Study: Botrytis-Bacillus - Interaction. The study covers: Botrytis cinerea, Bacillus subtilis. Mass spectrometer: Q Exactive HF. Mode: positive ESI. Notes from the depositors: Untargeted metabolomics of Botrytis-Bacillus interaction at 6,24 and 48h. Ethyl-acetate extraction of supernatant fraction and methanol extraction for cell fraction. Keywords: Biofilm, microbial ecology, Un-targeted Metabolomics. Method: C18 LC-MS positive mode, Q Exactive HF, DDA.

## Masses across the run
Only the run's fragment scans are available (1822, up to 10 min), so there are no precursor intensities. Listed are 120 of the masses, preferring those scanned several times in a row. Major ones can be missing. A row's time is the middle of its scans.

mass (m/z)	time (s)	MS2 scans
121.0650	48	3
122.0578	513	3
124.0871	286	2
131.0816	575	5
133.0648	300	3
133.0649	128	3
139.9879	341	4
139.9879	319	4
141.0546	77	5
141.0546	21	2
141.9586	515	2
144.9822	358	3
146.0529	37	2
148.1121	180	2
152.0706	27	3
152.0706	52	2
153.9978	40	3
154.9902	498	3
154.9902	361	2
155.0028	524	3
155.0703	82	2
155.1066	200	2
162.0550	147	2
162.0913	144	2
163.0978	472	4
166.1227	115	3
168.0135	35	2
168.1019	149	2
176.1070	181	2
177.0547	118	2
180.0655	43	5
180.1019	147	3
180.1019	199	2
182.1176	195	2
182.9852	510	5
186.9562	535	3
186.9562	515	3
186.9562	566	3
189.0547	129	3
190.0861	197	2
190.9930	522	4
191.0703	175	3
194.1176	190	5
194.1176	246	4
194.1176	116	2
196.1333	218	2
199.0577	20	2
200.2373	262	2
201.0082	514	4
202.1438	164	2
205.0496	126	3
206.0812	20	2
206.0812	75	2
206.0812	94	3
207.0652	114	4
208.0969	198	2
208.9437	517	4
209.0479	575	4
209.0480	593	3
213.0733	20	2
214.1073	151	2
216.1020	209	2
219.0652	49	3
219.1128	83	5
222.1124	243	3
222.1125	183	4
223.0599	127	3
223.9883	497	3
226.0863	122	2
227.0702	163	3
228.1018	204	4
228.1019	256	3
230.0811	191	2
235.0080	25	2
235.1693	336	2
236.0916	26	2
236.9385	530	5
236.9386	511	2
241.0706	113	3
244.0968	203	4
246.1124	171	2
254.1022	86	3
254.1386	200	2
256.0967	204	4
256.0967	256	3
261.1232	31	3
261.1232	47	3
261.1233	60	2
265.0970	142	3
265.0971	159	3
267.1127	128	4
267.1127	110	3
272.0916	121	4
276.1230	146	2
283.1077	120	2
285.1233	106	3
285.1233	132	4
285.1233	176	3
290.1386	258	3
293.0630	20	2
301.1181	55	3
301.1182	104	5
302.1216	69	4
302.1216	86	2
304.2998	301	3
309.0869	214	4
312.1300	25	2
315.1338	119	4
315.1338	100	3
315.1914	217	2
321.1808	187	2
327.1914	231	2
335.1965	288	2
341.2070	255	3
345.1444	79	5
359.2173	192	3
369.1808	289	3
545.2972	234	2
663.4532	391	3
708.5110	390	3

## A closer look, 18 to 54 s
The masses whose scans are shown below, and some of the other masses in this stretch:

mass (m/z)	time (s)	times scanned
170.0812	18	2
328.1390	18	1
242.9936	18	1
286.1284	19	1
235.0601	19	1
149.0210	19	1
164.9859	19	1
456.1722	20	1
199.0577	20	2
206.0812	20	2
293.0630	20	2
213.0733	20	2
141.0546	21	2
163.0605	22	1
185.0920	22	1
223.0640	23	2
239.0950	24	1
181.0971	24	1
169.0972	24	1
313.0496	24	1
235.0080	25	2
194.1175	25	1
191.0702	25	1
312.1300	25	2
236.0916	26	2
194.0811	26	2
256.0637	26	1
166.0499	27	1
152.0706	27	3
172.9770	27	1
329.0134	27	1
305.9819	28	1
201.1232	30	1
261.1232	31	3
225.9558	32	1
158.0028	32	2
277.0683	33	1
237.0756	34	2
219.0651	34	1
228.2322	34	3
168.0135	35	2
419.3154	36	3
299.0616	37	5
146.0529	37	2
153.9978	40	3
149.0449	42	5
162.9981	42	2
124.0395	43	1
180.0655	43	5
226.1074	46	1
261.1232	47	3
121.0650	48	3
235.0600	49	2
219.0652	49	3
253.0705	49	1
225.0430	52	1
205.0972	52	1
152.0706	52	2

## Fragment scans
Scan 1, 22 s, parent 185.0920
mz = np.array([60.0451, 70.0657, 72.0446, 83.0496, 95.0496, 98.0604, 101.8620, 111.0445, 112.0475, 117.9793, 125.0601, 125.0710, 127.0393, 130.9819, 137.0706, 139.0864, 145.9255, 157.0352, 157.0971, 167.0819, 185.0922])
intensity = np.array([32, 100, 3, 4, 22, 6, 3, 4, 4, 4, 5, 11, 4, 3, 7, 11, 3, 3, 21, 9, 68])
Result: Losses from the precursor: CO to 157.0971, CH2O2 to 139.0864, C2H4O2 to 125.0710. Fragment formulas: 157.0971 C7H13N2O2+, 95.0496 C6H7O+, 70.0657 C4H8N+, 60.0451 C2H6NO+. Ion C8H13N2O3+, likely [M+H]+ of C8H12N2O3; structure open. Likely class: Carboxylic acids and derivatives.
Candidates for C8H12N2O3 [M+H]+, with the chance of each:
0.49 O=C1NC(CO)C(=O)N2CCCC12
0.51 none of these

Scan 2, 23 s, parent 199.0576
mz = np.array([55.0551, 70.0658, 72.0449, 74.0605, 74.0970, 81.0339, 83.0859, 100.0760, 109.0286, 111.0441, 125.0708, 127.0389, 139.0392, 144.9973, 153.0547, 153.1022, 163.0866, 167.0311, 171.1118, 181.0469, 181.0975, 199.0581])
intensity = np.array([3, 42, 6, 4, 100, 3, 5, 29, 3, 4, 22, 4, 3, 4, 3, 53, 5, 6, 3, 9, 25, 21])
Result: Low-mass fragments fit 125.0708 C6H9N2O+.

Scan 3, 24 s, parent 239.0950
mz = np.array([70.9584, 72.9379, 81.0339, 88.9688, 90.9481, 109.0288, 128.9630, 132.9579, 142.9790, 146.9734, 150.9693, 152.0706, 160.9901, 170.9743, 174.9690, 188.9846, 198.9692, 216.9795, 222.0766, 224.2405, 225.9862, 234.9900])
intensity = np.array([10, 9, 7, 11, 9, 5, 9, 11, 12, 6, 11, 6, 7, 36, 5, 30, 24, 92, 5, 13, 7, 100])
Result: Low-mass fragments fit 81.0339 C5H5O+.

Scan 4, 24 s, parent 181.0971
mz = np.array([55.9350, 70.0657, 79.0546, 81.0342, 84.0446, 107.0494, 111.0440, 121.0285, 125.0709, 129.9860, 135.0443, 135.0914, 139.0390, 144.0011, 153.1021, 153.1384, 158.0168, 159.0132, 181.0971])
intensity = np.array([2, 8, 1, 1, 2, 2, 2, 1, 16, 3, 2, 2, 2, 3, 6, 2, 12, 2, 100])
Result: Losses from the precursor: CO to 153.1021, CH2O2 to 135.0914. Fragments: 153.1021 C8H13N2O+, 135.0443 C8H7O2+, 125.0709 C6H9N2O+, 70.0657 C4H8N+. Ion formula probably C9H13N2O2+.

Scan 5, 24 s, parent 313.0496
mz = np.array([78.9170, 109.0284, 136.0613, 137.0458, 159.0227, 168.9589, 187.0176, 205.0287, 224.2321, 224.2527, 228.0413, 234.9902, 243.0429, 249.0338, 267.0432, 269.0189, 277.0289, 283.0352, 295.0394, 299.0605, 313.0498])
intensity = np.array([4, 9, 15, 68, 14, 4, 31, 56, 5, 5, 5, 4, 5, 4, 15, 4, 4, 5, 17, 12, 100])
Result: Losses from the precursor: H2O to 295.0394. Low-mass fragments fit 109.0284 C6H5O2+.

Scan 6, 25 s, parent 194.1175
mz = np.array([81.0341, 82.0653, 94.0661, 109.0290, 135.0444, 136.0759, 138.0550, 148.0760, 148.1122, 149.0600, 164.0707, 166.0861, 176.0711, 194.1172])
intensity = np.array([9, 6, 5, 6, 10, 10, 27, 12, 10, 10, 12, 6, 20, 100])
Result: Losses from the precursor: C2H7N to 149.0600, C2H6O to 148.0760, C4H8 to 138.0550, C3H9N to 135.0444. Assigned product ions: 164.0707 C9H10NO2+, 148.0760 C9H10NO+, 138.0550 C7H8NO2+, 136.0759 C8H10NO+. Ion C11H16NO2+, likely [M+H]+ of C11H15NO2; structure open.
Candidates for C11H15NO2 [M+H]+, with the chance of each:
0.06 Butyl 4-aminobenzoate, CCCCOC(=O)c1ccc(N)cc1
0.04 4-(Butylamino)benzoic acid, CCCCNc1ccc(C(=O)O)cc1
0.90 none of these

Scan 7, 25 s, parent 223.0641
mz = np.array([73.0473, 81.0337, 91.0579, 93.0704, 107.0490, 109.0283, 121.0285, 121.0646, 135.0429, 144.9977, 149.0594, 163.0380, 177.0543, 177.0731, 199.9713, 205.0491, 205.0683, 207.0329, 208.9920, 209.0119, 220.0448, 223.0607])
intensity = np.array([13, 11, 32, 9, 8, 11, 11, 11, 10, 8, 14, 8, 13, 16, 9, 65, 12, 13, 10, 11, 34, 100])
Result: Low-mass fragments fit 107.0490 C7H7O+, 93.0704 C7H9+, 81.0337 C5H5O+.

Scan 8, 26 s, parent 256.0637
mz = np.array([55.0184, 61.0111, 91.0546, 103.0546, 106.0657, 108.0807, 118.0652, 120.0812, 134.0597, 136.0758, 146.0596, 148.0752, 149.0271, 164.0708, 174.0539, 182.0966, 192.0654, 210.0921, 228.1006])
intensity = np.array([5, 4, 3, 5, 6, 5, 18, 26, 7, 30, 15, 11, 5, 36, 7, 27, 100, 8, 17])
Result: Tentative formulas, best first: C11H14NO4S+, score 0.83. Top candidate: [M+H]+ of C11H13NO4S. If C11H14NO4S+: peaks explained: 192.0654 C10H10NO3+, 164.0708 C9H10NO2+.

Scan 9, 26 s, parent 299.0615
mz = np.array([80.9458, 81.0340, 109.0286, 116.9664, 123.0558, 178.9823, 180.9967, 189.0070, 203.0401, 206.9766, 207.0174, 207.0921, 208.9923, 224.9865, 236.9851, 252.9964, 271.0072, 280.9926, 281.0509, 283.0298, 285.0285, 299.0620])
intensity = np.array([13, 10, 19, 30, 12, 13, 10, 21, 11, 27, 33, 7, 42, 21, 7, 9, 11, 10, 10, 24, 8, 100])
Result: Losses from the precursor: H2O to 281.0509. Low-mass fragments fit 81.0340 C5H5O+.

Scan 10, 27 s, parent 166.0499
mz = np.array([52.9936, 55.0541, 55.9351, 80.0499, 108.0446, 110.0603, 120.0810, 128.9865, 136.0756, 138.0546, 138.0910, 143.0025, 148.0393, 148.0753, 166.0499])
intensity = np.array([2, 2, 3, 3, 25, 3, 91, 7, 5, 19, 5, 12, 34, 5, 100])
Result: Losses from the precursor: H2O to 148.0393, CO to 138.0546. Peaks explained: 148.0393 C8H6NO2+, 138.0546 C7H8NO2+, 108.0446 C6H6NO+. Ion C8H8NO3+, likely [M+H]+ of C8H7NO3; structure open.

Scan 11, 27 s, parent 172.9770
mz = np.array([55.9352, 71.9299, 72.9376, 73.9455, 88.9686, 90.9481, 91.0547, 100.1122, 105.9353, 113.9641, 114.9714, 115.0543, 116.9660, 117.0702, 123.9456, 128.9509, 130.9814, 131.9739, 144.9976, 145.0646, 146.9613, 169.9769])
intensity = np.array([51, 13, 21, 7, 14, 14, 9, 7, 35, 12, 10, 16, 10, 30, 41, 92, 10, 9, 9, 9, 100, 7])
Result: Reads as inorganic or metal-containing ion.

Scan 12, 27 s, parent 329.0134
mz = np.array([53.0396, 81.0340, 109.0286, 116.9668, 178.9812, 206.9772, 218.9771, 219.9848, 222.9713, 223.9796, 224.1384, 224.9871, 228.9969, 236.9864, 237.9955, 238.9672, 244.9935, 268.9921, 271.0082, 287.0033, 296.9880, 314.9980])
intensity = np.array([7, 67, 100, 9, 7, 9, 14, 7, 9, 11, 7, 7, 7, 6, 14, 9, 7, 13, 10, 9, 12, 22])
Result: Losses from the precursor: CH4O to 296.9880, C2H4O2 to 268.9921. Low-mass fragments fit 109.0286 C6H5O2+, 81.0340 C5H5O+.

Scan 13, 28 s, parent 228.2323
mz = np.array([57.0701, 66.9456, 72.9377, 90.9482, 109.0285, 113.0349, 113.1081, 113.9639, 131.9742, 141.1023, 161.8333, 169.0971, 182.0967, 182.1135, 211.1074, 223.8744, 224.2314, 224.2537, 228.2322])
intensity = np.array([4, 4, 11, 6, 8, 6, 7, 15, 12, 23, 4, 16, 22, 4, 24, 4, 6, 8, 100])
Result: Ion formula probably C14H30NO+. A better scan would help confirm this. Much of the strong signal is not assigned to this ion.

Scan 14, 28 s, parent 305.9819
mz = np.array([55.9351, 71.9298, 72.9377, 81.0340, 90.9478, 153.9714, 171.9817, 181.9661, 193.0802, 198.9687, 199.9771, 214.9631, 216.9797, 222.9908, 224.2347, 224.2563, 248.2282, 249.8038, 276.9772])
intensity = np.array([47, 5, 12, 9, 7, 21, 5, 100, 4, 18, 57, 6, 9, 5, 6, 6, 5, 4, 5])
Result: Reads as inorganic or metal-containing ion.

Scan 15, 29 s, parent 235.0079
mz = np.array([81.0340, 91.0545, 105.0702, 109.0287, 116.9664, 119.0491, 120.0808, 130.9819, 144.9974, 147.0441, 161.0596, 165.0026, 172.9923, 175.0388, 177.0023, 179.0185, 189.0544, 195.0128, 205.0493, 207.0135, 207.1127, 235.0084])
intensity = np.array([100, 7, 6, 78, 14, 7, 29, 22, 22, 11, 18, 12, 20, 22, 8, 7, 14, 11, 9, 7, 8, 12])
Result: Low-mass fragments fit 109.0287 C6H5O2+, 81.0340 C5H5O+. Tentative formulas, best first: C7H7O9+, score 0.15.

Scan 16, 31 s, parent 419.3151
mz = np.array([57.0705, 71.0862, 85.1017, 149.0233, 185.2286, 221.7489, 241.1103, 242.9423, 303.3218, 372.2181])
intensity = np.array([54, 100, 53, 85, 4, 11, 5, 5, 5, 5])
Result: Peaks explained: 149.0233 C8H5O3+, 85.1017 C6H13+, 71.0862 C5H11+, 57.0705 C4H9+. Ion C26H43O4+, likely [M+H]+ of C26H42O4; structure open.

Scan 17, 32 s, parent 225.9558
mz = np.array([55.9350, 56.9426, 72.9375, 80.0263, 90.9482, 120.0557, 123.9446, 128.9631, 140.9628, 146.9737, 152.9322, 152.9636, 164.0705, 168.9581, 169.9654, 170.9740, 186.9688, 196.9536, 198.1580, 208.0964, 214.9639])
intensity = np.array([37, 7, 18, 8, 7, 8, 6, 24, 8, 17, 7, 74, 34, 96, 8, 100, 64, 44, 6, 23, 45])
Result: Reads as inorganic or metal-containing ion.

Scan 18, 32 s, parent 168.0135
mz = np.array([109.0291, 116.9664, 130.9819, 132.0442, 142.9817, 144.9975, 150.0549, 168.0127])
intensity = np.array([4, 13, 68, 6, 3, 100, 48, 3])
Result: Reads as inorganic or metal-containing ion. A better scan would help confirm this.

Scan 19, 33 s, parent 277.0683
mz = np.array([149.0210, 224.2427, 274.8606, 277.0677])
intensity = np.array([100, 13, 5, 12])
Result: Ion formula probably C12H14NaO6+.

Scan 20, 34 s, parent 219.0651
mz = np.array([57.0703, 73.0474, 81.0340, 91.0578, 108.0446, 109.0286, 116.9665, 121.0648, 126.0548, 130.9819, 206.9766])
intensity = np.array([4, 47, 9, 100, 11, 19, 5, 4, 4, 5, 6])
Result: The ion is C12H11O4+. This ion alone may not settle the call. Much of the strong signal is not assigned to this ion.

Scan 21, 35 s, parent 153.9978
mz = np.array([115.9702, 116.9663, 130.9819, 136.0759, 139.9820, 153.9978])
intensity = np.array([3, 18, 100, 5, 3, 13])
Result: Reads as inorganic or metal-containing ion.

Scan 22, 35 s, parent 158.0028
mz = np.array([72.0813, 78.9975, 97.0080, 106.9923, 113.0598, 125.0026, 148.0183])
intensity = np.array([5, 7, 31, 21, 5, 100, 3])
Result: Not annotated.

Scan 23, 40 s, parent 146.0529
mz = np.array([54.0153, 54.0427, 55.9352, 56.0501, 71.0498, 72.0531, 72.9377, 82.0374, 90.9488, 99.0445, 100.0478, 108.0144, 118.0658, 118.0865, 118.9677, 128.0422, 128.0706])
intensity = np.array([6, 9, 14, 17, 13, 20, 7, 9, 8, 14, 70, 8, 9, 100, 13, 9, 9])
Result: Losses from the precursor: CH2O2 to 100.0478, C2H2O3 to 72.0531. The ion is C6H9O4+. The selected precursor is its M+1 isotope peak.

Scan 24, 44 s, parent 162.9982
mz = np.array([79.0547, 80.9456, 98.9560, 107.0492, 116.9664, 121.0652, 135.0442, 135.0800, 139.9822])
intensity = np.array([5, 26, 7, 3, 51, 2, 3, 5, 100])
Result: Reads as inorganic or metal-containing ion.

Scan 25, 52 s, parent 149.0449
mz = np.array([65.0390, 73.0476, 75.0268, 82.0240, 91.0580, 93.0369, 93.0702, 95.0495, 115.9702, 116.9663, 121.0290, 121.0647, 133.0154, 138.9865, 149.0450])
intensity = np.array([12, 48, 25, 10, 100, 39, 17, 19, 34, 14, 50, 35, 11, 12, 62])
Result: Low-mass fragments fit 95.0495 C6H7O+.

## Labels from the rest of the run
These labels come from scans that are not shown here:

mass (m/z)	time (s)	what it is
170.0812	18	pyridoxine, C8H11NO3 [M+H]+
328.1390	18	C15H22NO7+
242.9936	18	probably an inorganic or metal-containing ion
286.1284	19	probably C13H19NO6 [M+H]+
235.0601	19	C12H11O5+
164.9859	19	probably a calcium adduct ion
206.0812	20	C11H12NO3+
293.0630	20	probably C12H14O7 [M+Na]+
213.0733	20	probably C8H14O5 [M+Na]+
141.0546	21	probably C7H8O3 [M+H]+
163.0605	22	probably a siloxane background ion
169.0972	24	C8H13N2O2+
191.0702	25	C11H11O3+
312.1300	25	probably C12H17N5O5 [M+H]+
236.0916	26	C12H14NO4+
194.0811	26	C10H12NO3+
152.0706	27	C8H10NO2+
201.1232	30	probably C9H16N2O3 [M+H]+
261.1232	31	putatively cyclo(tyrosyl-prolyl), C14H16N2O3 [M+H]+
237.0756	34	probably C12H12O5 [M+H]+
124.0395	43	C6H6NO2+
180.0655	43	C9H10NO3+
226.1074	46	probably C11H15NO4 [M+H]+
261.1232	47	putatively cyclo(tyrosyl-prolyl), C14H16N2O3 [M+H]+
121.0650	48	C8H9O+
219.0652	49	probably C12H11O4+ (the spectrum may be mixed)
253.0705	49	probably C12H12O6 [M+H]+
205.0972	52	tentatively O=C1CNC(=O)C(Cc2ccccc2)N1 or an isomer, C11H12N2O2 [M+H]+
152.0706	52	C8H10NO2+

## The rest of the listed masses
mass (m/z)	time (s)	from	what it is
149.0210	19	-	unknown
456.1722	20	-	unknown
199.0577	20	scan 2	unknown
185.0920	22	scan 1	probably C8H12N2O3 [M+H]+
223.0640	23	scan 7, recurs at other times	unknown (perhaps background, or a peak's tail)
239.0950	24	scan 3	unknown
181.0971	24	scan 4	tentatively C9H13N2O2+
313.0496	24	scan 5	unknown
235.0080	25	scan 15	unknown
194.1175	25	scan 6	probably C11H15NO2 [M+H]+
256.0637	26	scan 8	unknown
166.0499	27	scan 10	probably C8H7NO3 [M+H]+
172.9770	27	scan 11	probably an inorganic or metal-containing ion
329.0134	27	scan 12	unknown
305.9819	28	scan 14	probably an inorganic or metal-containing ion
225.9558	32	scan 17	probably an inorganic or metal-containing ion
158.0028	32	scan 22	unknown
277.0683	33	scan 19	tentatively C12H14NaO6+
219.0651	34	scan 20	probably C12H11O4+ (the spectrum may be mixed)
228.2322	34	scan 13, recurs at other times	tentatively C14H30NO+ (the spectrum may be mixed) (perhaps background, or a peak's tail)
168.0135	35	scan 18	probably an inorganic or metal-containing ion
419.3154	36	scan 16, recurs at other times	probably C26H42O4 [M+H]+ (perhaps background, or a peak's tail)
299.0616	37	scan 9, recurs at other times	unknown (perhaps background, or a peak's tail)
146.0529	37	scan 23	perhaps an isotope peak of C6H9O4+
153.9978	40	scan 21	probably an inorganic or metal-containing ion
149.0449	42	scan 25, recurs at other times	unknown (perhaps background, or a peak's tail)
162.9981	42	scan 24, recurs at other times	probably an inorganic or metal-containing ion (perhaps background, or a peak's tail)
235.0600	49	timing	probably [M+H-H2O]+ of the molecule that gives 253.0705 (C12H12O6)
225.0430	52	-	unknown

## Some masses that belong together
- At 49 s, 2 masses probably come from one molecule, C12H12O6: 253.0705 [M+H]+ and 235.0600 [M+H-H2O]+.